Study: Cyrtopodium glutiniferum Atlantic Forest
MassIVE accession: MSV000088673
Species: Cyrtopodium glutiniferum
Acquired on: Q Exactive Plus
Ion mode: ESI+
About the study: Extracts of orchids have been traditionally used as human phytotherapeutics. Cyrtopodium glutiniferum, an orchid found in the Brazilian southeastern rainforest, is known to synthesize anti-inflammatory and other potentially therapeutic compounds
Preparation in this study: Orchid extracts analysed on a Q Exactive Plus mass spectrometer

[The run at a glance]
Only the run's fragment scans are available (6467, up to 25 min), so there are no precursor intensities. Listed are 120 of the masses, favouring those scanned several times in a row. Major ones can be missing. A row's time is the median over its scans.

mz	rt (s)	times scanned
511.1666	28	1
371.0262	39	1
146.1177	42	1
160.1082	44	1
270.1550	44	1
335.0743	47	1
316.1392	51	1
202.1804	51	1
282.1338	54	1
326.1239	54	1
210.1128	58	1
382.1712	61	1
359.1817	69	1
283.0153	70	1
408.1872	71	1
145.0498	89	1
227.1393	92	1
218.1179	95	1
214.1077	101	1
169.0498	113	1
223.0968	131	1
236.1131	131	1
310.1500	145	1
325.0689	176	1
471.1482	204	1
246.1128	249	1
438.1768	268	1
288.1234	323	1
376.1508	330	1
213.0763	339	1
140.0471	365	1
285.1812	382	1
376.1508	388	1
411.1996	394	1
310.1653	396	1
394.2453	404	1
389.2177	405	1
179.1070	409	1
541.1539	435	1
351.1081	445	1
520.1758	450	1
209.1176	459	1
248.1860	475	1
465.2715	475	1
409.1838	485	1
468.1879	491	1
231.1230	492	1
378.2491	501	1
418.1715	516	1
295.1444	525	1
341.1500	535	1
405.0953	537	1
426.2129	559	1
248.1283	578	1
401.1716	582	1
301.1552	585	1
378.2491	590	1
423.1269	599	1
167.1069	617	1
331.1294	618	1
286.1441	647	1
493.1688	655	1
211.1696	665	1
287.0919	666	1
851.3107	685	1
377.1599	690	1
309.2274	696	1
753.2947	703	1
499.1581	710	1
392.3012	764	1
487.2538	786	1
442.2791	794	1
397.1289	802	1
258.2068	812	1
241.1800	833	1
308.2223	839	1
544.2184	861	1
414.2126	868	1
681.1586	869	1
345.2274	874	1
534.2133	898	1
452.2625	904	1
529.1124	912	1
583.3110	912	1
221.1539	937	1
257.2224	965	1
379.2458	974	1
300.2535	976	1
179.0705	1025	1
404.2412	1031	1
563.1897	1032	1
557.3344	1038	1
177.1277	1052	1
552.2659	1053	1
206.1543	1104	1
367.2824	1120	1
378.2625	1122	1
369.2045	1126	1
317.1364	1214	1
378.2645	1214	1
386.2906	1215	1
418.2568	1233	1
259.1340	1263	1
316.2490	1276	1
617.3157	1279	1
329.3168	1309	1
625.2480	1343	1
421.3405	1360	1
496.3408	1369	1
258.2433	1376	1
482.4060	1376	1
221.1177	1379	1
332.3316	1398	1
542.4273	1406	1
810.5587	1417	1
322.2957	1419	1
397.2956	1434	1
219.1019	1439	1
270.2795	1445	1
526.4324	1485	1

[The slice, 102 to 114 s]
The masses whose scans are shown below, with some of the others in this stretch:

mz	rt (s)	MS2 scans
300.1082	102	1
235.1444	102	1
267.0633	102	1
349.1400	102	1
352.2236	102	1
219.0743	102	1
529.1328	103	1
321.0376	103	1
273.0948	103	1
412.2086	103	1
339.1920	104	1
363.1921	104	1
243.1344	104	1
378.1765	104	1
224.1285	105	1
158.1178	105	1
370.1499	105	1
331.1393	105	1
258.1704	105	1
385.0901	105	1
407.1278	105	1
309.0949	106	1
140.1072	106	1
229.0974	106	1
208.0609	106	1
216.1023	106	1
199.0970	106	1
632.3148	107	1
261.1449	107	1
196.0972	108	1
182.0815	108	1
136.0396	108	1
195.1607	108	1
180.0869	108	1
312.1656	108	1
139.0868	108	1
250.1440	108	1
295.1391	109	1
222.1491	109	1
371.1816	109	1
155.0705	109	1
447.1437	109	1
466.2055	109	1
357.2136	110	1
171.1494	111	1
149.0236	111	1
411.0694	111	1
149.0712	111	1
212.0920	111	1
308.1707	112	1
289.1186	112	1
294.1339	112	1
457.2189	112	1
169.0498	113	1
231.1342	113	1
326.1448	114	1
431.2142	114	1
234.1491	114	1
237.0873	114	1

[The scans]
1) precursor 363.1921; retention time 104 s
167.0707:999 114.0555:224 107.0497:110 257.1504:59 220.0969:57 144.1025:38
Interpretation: Best ion formula, uncertain: C19H27N2O5+.
Peaks:
  257.1504 = C12H21N2O4+ (C7H6O lost)
  220.0969 = C12H14NO3+ (C7H13NO2 lost)
  167.0707 = C9H11O3+ (C10H16N2O2 lost)
  114.0555 = C5H8NO2+
  107.0497 = C7H7O+

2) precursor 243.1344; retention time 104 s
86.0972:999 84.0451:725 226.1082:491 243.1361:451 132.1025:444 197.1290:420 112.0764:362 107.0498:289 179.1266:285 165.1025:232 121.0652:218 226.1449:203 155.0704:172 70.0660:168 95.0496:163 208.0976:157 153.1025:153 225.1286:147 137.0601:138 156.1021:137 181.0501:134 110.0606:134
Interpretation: Composition C11H19N2O4+; not identified further.
Peaks:
  243.1361 = C11H19N2O4+ precursor
  226.1082 = C11H16NO4+ (NH3 lost)
  208.0976 = C11H14NO3+ (H2O + NH3 lost)
  197.1290 = C10H17N2O2+ (CH2O2 lost)
  165.1025 = C9H13N2O+ (C2H6O3 lost)
  156.1021 = C8H14NO2+ (C3H5NO2 lost)
  155.0704 = C8H11O3+ (C3H8N2O lost)
  153.1025 = C8H13N2O+ (C3H6O3 lost)
  137.0601 = C8H9O2+ (C3H10N2O2 lost)
  132.1025 = C6H14NO2+ (C5H5NO2 lost)
  121.0652 = C8H9O+ (C3H10N2O3 lost)
  112.0764 = C6H10NO+ (C5H9NO3 lost)
  110.0606 = C6H8NO+ (C5H11NO3 lost)
  107.0498 = C7H7O+ (C4H12N2O3 lost)
  95.0496 = C6H7O+ (C5H12N2O3 lost)
  86.0972 = C5H12N+ (C6H7NO4 lost)
  84.0451 = C4H6NO+ (C7H13NO3 lost)
  70.0660 = C4H8N+ (C7H11NO4 lost)

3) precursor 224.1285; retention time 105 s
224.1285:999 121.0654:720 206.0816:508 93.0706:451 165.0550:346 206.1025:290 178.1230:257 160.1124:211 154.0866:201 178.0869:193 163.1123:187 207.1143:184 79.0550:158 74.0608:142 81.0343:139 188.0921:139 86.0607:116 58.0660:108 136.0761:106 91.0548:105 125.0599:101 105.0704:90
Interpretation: Composition C12H18NO3+; not identified further.
Peaks:
  224.1285 = C12H18NO3+ precursor
  178.1230 = C11H16NO+ (CH2O2 lost)
  178.0869 = C10H12NO2+ (C2H6O lost)
  165.0550 = C9H9O3+ (C3H9N lost)
  163.1123 = C11H15O+ (CH3NO2 lost)
  160.1124 = C11H14N+ (CH2O2 + H2O lost)
  154.0866 = C8H12NO2+ (C4H6O lost)
  136.0761 = C8H10NO+ (C4H8O2 lost)
  125.0599 = C7H9O2+ (C5H9NO lost)
  121.0654 = C8H9O+ (C4H9NO2 lost)
  105.0704 = C8H9+ (C4H9NO3 lost)
  93.0706 = C7H9+ (C5H9NO3 lost)
  91.0548 = C7H7+ (C5H11NO3 lost)
  86.0607 = C4H8NO+ (C8H10O2 lost)
  81.0343 = C5H5O+ (C7H13NO2 lost)
  79.0550 = C6H7+ (C6H11NO3 lost)
  74.0608 = C3H8NO+ (C9H10O2 lost)
  58.0660 = C3H8N+ (C9H10O3 lost)

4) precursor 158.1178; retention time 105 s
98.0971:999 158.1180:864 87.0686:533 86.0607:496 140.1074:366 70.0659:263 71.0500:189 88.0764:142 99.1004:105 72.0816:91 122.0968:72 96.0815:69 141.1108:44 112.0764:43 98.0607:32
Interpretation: Ion C8H16NO2+, likely [M+H]+ of C8H15NO2; structure open.
Peaks:
  158.1180 = C8H16NO2+ precursor
  140.1074 = C8H14NO+ (H2O lost)
  122.0968 = C8H12N+ (2 H2O lost)
  112.0764 = C6H10NO+ (C2H6O lost)
  98.0971 = C6H12N+ (C2H4O2 lost)
  96.0815 = C6H10N+ (C2H6O2 lost)
  88.0764 = C4H10NO+ (C4H6O lost)
  86.0607 = C4H8NO+ (C4H8O lost)
  72.0816 = C4H10N+ (C4H6O2 lost)
  71.0500 = C4H7O+ (C4H9NO lost)
  70.0659 = C4H8N+ (C4H8O2 lost)

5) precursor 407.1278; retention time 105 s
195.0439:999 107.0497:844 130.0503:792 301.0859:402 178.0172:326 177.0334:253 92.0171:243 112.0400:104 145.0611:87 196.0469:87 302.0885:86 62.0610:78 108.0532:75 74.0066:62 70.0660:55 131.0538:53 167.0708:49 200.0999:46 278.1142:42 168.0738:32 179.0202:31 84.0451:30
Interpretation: Ion C19H23N2O6S+, likely [M+H]+ of C19H22N2O6S; structure open. Class: Carboxylic acids and derivatives.
Peaks:
  301.0859 = C12H17N2O5S+ (C7H6O lost)
  195.0439 = C5H11N2O4S+
  178.0172 = C5H8NO4S+
  167.0708 = C9H11O3+
  145.0611 = C5H9N2O3+
  130.0503 = C5H8NO3+
  112.0400 = C5H6NO2+
  107.0497 = C7H7O+
  92.0171 = C2H6NOS+
  74.0066 = C2H4NS+
  70.0660 = C4H8N+
  62.0610 = C2H8NO+

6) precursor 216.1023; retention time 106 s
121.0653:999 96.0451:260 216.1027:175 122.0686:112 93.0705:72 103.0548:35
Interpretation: Ion C13H14NO2+, likely [M+H]+ of C13H13NO2; structure open.
Peaks:
  216.1027 = C13H14NO2+ precursor
  121.0653 = C8H9O+ (C5H5NO lost)
  96.0451 = C5H6NO+ (C8H8O lost)
  93.0705 = C7H9+ (C6H5NO2 lost)

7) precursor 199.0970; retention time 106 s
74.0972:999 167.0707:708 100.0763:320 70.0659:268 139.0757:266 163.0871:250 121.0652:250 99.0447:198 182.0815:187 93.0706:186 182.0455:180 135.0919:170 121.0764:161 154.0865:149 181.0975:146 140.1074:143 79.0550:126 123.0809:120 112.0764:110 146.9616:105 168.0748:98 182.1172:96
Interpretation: Losses from the precursor: CH4O to 167.0707, C2H4O2 to 139.0757. Fragments with one fitting formula: 135.0919 C8H11N2+, 123.0809 C8H11O+, 121.0764 C7H9N2+, 121.0652 C8H9O+, 99.0447 C5H7O2+, 93.0706 C7H9+, 79.0550 C6H7+, 70.0659 C4H8N+. No confident formula. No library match.

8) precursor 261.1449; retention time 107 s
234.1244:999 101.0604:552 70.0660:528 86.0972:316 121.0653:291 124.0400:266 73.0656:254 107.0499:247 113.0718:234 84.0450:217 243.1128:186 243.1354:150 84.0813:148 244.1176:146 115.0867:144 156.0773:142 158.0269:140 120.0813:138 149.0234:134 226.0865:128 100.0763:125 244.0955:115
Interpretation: Best ion formula, uncertain: C11H21N2O5+.
Peaks:
  243.1354 = C11H19N2O4+ (H2O lost)
  124.0400 = C6H6NO2+
  121.0653 = C8H9O+
  120.0813 = C8H10N+
  115.0867 = C5H11N2O+ (C6H10O4 lost)
  113.0718 = C5H9N2O+ (C6H12O4 lost)
  107.0499 = C7H7O+
  101.0604 = C5H9O2+ (C6H12N2O3 lost)
  100.0763 = C5H10NO+ (C6H11NO4 lost)
  86.0972 = C5H12N+ (C6H9NO5 lost)
  84.0813 = C5H10N+ (C6H11NO5 lost)
  84.0450 = C4H6NO+ (C7H15NO4 lost)
  73.0656 = C4H9O+ (C7H12N2O4 lost)
  70.0660 = C4H8N+ (C7H13NO5 lost)

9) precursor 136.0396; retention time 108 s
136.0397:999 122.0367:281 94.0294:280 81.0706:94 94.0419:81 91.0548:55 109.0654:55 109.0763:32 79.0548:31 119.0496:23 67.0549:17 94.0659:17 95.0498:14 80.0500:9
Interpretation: Composition C7H6NO2+; not identified further.

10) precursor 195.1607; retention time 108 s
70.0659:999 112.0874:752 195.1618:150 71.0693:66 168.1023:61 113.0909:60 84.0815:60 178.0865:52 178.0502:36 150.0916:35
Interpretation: Best ion formula, uncertain: C10H19N4+.
Peaks:
  195.1618 = C10H19N4+ precursor
  112.0874 = C5H10N3+ (C5H9N lost)
  84.0815 = C5H10N+ (C5H9N3 lost)
  70.0659 = C4H8N+ (C6H11N3 lost)

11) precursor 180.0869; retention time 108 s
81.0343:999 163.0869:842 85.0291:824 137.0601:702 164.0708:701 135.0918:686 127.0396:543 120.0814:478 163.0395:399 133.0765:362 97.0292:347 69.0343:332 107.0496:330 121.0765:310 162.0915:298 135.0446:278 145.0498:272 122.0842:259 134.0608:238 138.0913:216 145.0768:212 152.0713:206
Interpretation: Best ion formula, uncertain: C6H14NO5+. Some main peaks are unassigned, so the spectrum may be mixed.

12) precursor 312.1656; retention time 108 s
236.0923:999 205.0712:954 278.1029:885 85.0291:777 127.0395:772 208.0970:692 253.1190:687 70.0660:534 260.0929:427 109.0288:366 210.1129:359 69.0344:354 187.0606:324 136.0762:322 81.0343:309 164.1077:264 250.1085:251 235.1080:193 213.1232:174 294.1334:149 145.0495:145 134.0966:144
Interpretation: Composition C12H26NO8+; not identified further. This scan alone may not settle the call.

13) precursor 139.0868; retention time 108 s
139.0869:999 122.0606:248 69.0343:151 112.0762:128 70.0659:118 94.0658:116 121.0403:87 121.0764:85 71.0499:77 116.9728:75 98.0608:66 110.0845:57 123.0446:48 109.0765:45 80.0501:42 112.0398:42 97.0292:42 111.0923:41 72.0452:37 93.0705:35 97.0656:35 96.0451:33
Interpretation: Composition C7H11N2O+; not identified further.
Peaks:
  139.0869 = C7H11N2O+ precursor
  122.0606 = C7H8NO+ (NH3 lost)
  121.0764 = C7H9N2+ (H2O lost)
  112.0762 = C6H10NO+ (HCN lost)
  111.0923 = C6H11N2+ (CO lost)
  109.0765 = C6H9N2+ (CH2O lost)
  98.0608 = C5H8NO+ (C2H3N lost)
  97.0656 = C6H9O+ (CH2N2 lost)
  96.0451 = C5H6NO+ (C2H5N lost)
  94.0658 = C6H8N+ (CH3NO lost)
  80.0501 = C5H6N+ (C2H5NO lost)
  72.0452 = C3H6NO+ (C4H5N lost)
  71.0499 = C4H7O+ (C3H4N2 lost)
  70.0659 = C4H8N+ (C3H3NO lost)
  69.0343 = C4H5O+ (C3H6N2 lost)

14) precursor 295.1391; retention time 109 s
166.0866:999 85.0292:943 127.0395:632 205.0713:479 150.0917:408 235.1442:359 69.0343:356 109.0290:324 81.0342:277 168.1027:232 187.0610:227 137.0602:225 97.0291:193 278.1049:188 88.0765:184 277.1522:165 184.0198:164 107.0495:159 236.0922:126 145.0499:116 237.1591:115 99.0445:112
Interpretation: Fragments with one fitting formula: 168.1027 C9H14NO2+, 150.0917 C9H12NO+, 145.0499 C6H9O4+, 99.0445 C5H7O2+, 88.0765 C4H10NO+, 85.0292 C4H5O2+, 81.0342 C5H5O+, 69.0343 C4H5O+. No confident formula. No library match.

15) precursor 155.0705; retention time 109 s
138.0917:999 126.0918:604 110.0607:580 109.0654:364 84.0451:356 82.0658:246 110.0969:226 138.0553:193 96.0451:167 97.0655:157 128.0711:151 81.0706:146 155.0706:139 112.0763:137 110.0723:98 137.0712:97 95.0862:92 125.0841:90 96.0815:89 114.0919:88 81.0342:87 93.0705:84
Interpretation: Best ion formula, uncertain: C8H11O3+. Some main peaks are unassigned, so the spectrum may be mixed.

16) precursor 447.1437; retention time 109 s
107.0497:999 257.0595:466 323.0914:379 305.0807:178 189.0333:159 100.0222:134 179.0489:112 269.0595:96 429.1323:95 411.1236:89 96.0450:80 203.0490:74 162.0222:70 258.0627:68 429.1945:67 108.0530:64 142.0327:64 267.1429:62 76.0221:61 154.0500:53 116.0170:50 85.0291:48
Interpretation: Ion C18H27N2O9S+, likely [M+H]+ of C18H26N2O9S; structure open.
Peaks:
  411.1236 = C18H23N2O7S+ (2 H2O lost)
  323.0914 = C11H19N2O7S+ (C7H8O2 lost)
  305.0807 = C11H17N2O6S+ (C7H10O3 lost)
  269.0595 = C11H13N2O4S+ (C7H14O5 lost)
  267.1429 = C15H23O2S+ (C3H4N2O7 lost)
  257.0595 = C10H13N2O4S+ (C8H14O5 lost)
  203.0490 = C7H11N2O3S+
  189.0333 = C6H9N2O3S+
  179.0489 = C5H11N2O3S+
  162.0222 = C5H8NO3S+
  154.0500 = C7H8NO3+
  142.0327 = C6H8NOS+
  116.0170 = C4H6NOS+
  107.0497 = C7H7O+
  100.0222 = C4H6NS+
  96.0450 = C5H6NO+
  85.0291 = C4H5O2+
  76.0221 = C2H6NS+

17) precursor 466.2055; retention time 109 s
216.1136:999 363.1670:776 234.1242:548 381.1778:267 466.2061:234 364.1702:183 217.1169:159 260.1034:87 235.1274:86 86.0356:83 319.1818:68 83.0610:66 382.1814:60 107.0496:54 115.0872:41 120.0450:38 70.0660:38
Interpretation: Fragments with one fitting formula: 107.0496 C7H7O+, 83.0610 C4H7N2+. No confident formula. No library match.

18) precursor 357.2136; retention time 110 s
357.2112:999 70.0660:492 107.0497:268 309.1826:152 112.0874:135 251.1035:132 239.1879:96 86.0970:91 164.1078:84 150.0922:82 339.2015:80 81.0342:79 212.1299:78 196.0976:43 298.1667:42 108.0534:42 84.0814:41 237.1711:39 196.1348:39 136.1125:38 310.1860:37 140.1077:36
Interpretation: Fragments with one fitting formula: 164.1078 C10H14NO+, 150.0922 C9H12NO+, 140.1077 C8H14NO+, 136.1125 C9H14N+, 112.0874 C5H10N3+, 107.0497 C7H7O+, 86.0970 C5H12N+, 84.0814 C5H10N+, 81.0342 C5H5O+. No confident formula. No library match.

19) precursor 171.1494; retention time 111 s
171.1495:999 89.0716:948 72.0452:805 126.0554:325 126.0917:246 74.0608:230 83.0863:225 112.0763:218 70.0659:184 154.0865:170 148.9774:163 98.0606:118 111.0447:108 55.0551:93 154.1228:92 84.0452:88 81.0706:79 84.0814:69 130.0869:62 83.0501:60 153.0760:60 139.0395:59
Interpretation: Ion C9H19N2O+, likely [M+H]+ of C9H18N2O; structure open.
Peaks:
  171.1495 = C9H19N2O+ precursor
  154.1228 = C9H16NO+ (NH3 lost)
  126.0917 = C7H12NO+ (C2H7N lost)
  112.0763 = C6H10NO+ (C3H9N lost)
  98.0606 = C5H8NO+ (C4H11N lost)
  89.0716 = C3H9N2O+ (C6H10 lost)
  84.0814 = C5H10N+ (C4H9NO lost)
  84.0452 = C4H6NO+ (C5H13N lost)
  83.0863 = C6H11+ (C3H8N2O lost)
  83.0501 = C5H7O+ (C4H12N2 lost)
  81.0706 = C6H9+ (C3H10N2O lost)
  74.0608 = C3H8NO+ (C6H11N lost)
  72.0452 = C3H6NO+ (C6H13N lost)
  70.0659 = C4H8N+ (C5H11NO lost)
  55.0551 = C4H7+ (C5H12N2O lost)

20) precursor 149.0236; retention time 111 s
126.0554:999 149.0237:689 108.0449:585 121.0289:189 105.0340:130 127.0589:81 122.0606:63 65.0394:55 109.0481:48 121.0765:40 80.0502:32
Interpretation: Best ion formula, uncertain: C8H5O3+. Possibly formed in the source. Some main peaks are unassigned, so the spectrum may be mixed.

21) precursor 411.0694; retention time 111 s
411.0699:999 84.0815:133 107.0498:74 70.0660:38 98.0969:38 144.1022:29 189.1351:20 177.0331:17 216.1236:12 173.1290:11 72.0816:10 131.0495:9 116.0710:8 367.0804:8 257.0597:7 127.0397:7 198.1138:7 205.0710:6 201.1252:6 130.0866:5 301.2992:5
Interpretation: Fragments with one fitting formula: 173.1290 C8H17N2O2+, 144.1022 C7H14NO2+, 131.0495 C9H7O+, 127.0397 C6H7O3+, 116.0710 C5H10NO2+, 107.0498 C7H7O+, 98.0969 C6H12N+, 84.0815 C5H10N+. No confident formula. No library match.

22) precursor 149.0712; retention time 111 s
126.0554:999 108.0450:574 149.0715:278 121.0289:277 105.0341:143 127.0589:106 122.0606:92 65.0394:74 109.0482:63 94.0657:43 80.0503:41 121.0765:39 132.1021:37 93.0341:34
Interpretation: Best ion formula, uncertain: C8H9N2O+.

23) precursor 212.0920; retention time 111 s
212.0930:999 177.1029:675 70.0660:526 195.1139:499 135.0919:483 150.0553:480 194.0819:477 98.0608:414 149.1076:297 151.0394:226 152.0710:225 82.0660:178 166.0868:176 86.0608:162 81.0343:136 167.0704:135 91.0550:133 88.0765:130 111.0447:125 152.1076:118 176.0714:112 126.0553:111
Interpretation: Best ion formula, uncertain: C10H14NO4+.
Peaks:
  212.0930 = C10H14NO4+ precursor
  194.0819 = C10H12NO3+ (H2O lost)
  176.0714 = C10H10NO2+ (2 H2O lost)
  167.0704 = C9H11O3+ (CH3NO lost)
  166.0868 = C9H12NO2+ (CH2O2 lost)
  152.0710 = C8H10NO2+ (C2H4O2 lost)
  151.0394 = C8H7O3+ (C2H7NO lost)
  150.0553 = C8H8NO2+ (C2H6O2 lost)
  126.0553 = C6H8NO2+ (C4H6O2 lost)
  111.0447 = C6H7O2+ (C4H7NO2 lost)
  98.0608 = C5H8NO+ (C5H6O3 lost)
  91.0550 = C7H7+ (C3H7NO4 lost)
  88.0765 = C4H10NO+ (C6H4O3 lost)
  86.0608 = C4H8NO+ (C6H6O3 lost)
  82.0660 = C5H8N+ (C5H6O4 lost)
  81.0343 = C5H5O+ (C5H9NO3 lost)
  70.0660 = C4H8N+ (C6H6O4 lost)

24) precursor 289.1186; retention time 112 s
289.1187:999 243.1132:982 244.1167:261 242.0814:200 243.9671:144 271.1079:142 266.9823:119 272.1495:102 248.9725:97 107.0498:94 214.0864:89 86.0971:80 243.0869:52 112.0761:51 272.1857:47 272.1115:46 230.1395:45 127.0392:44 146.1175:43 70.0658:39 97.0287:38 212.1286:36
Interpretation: Ion C15H17N2O4+, likely [M+H]+ of C15H16N2O4; structure open.
Peaks:
  289.1187 = C15H17N2O4+ precursor
  243.1132 = C14H15N2O2+ (CH2O2 lost)
  242.0814 = C14H12NO3+ (CH5NO lost)
  214.0864 = C13H12NO2+ (C2H5NO2 lost)
  127.0392 = C6H7O3+ (C9H10N2O lost)
  112.0761 = C6H10NO+ (C9H7NO3 lost)
  107.0498 = C7H7O+ (C8H10N2O3 lost)
  86.0971 = C5H12N+

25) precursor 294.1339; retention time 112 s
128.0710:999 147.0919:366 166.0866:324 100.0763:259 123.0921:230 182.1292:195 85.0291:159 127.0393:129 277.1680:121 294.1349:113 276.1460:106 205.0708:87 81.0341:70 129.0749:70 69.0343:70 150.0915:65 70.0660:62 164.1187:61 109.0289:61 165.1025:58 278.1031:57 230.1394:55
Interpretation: Best ion formula, uncertain: C15H20NO5+.
Peaks:
  294.1349 = C15H20NO5+ precursor
  278.1031 = C14H16NO5+ (CH4 lost)
  166.0866 = C9H12NO2+ (C6H8O3 lost)
  150.0915 = C9H12NO+ (C6H8O4 lost)
  128.0710 = C6H10NO2+ (C9H10O3 lost)
  127.0393 = C6H7O3+ (C9H13NO2 lost)
  109.0289 = C6H5O2+ (C9H15NO3 lost)
  100.0763 = C5H10NO+ (C10H10O4 lost)
  85.0291 = C4H5O2+
  81.0341 = C5H5O+
  70.0660 = C4H8N+
  69.0343 = C4H5O+

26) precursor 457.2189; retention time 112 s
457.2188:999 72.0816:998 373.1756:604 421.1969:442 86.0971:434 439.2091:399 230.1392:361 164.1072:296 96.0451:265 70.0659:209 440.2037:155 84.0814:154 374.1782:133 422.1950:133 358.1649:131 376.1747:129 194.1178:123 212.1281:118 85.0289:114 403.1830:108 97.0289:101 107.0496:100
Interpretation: Ion C21H33N2O9+, likely [M+H]+ of C21H32N2O9; structure open. Class: Carboxylic acids and derivatives. This scan alone may not settle the call.
Possible structures for C21H32N2O9 [M+H]+ (probability):
  CCC(C)C(NC1(CO)OCC(O)C(O)C1O)C(=O)NC(Cc1ccc(O)cc1)C(=O)O (0.07)
  CC(C)CC(NCC(=O)C(O)C(O)C(O)CO)C(=O)NC(Cc1ccc(O)cc1)C(=O)O (in silico) (0.04)
  CCC(C)C(NCC(=O)C(O)C(O)C(O)CO)C(=O)NC(Cc1ccc(O)cc1)C(=O)O (in silico) (0.03)
  CCC(C)C(NCC1(O)OCC(O)C(O)C1O)C(=O)NC(Cc1ccc(O)cc1)C(=O)O (in silico) (0.03)
  something else (0.83)
Peaks:
  457.2188 = C21H33N2O9+ precursor
  439.2091 = C21H31N2O8+ (H2O lost)
  376.1747 = C17H28O9+•
  373.1756 = C17H27NO8+•
  358.1649 = C17H26O8+•
  230.1392 = C11H20NO4+
  194.1178 = C11H16NO2+
  164.1072 = C10H14NO+
  107.0496 = C7H7O+
  97.0289 = C5H5O2+
  96.0451 = C5H6NO+
  86.0971 = C5H12N+
  85.0289 = C4H5O2+
  84.0814 = C5H10N+
  72.0816 = C4H10N+
  70.0659 = C4H8N+

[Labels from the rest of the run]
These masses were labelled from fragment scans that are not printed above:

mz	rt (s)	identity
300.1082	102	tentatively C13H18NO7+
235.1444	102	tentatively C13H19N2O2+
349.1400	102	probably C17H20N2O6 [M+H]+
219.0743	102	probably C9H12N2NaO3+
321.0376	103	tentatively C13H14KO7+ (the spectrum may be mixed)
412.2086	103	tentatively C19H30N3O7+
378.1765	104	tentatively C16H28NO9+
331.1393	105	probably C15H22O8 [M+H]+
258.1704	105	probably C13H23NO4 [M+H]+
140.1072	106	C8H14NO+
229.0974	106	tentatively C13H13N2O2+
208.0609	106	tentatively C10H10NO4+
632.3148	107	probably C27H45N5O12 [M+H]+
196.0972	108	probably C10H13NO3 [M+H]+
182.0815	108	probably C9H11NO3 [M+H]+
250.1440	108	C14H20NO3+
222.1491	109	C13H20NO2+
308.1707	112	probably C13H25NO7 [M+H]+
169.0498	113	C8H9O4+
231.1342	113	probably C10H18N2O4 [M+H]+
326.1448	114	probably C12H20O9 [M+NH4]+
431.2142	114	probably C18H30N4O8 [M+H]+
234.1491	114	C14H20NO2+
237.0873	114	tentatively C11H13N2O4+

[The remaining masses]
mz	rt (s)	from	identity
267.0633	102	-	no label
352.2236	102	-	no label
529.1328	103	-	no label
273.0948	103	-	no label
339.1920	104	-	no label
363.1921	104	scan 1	tentatively C19H27N2O5+
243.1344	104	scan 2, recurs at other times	C11H19N2O4+ (perhaps background, or a peak's tail)
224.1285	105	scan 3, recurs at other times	C12H18NO3+ (perhaps background, or a peak's tail)
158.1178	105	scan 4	probably C8H15NO2 [M+H]+
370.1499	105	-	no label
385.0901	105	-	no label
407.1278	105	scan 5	probably C19H22N2O6S [M+H]+
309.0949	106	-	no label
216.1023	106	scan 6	probably C13H13NO2 [M+H]+
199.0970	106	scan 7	no label
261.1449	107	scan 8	tentatively C11H21N2O5+
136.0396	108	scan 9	probably C7H6NO2+
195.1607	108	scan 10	tentatively C10H19N4+
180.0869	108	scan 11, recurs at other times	tentatively C6H14NO5+ (the spectrum may be mixed) (perhaps background, or a peak's tail)
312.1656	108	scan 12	probably C12H26NO8+
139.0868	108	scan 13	C7H11N2O+
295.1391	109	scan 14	no label
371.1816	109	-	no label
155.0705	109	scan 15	tentatively C8H11O3+ (the spectrum may be mixed)
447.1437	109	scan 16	probably C18H26N2O9S [M+H]+
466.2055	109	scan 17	no label
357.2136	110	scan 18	no label
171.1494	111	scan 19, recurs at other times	probably C9H18N2O [M+H]+ (perhaps background, or a peak's tail)
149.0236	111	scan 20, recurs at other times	tentatively C8H5O3+ (the spectrum may be mixed) (perhaps background, or a peak's tail)
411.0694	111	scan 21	no label
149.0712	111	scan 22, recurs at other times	tentatively C8H9N2O+ (perhaps background, or a peak's tail)
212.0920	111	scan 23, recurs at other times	tentatively C10H14NO4+ (perhaps background, or a peak's tail)
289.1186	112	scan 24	probably C15H16N2O4 [M+H]+
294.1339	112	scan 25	tentatively C15H20NO5+
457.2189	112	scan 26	probably C21H32N2O9 [M+H]+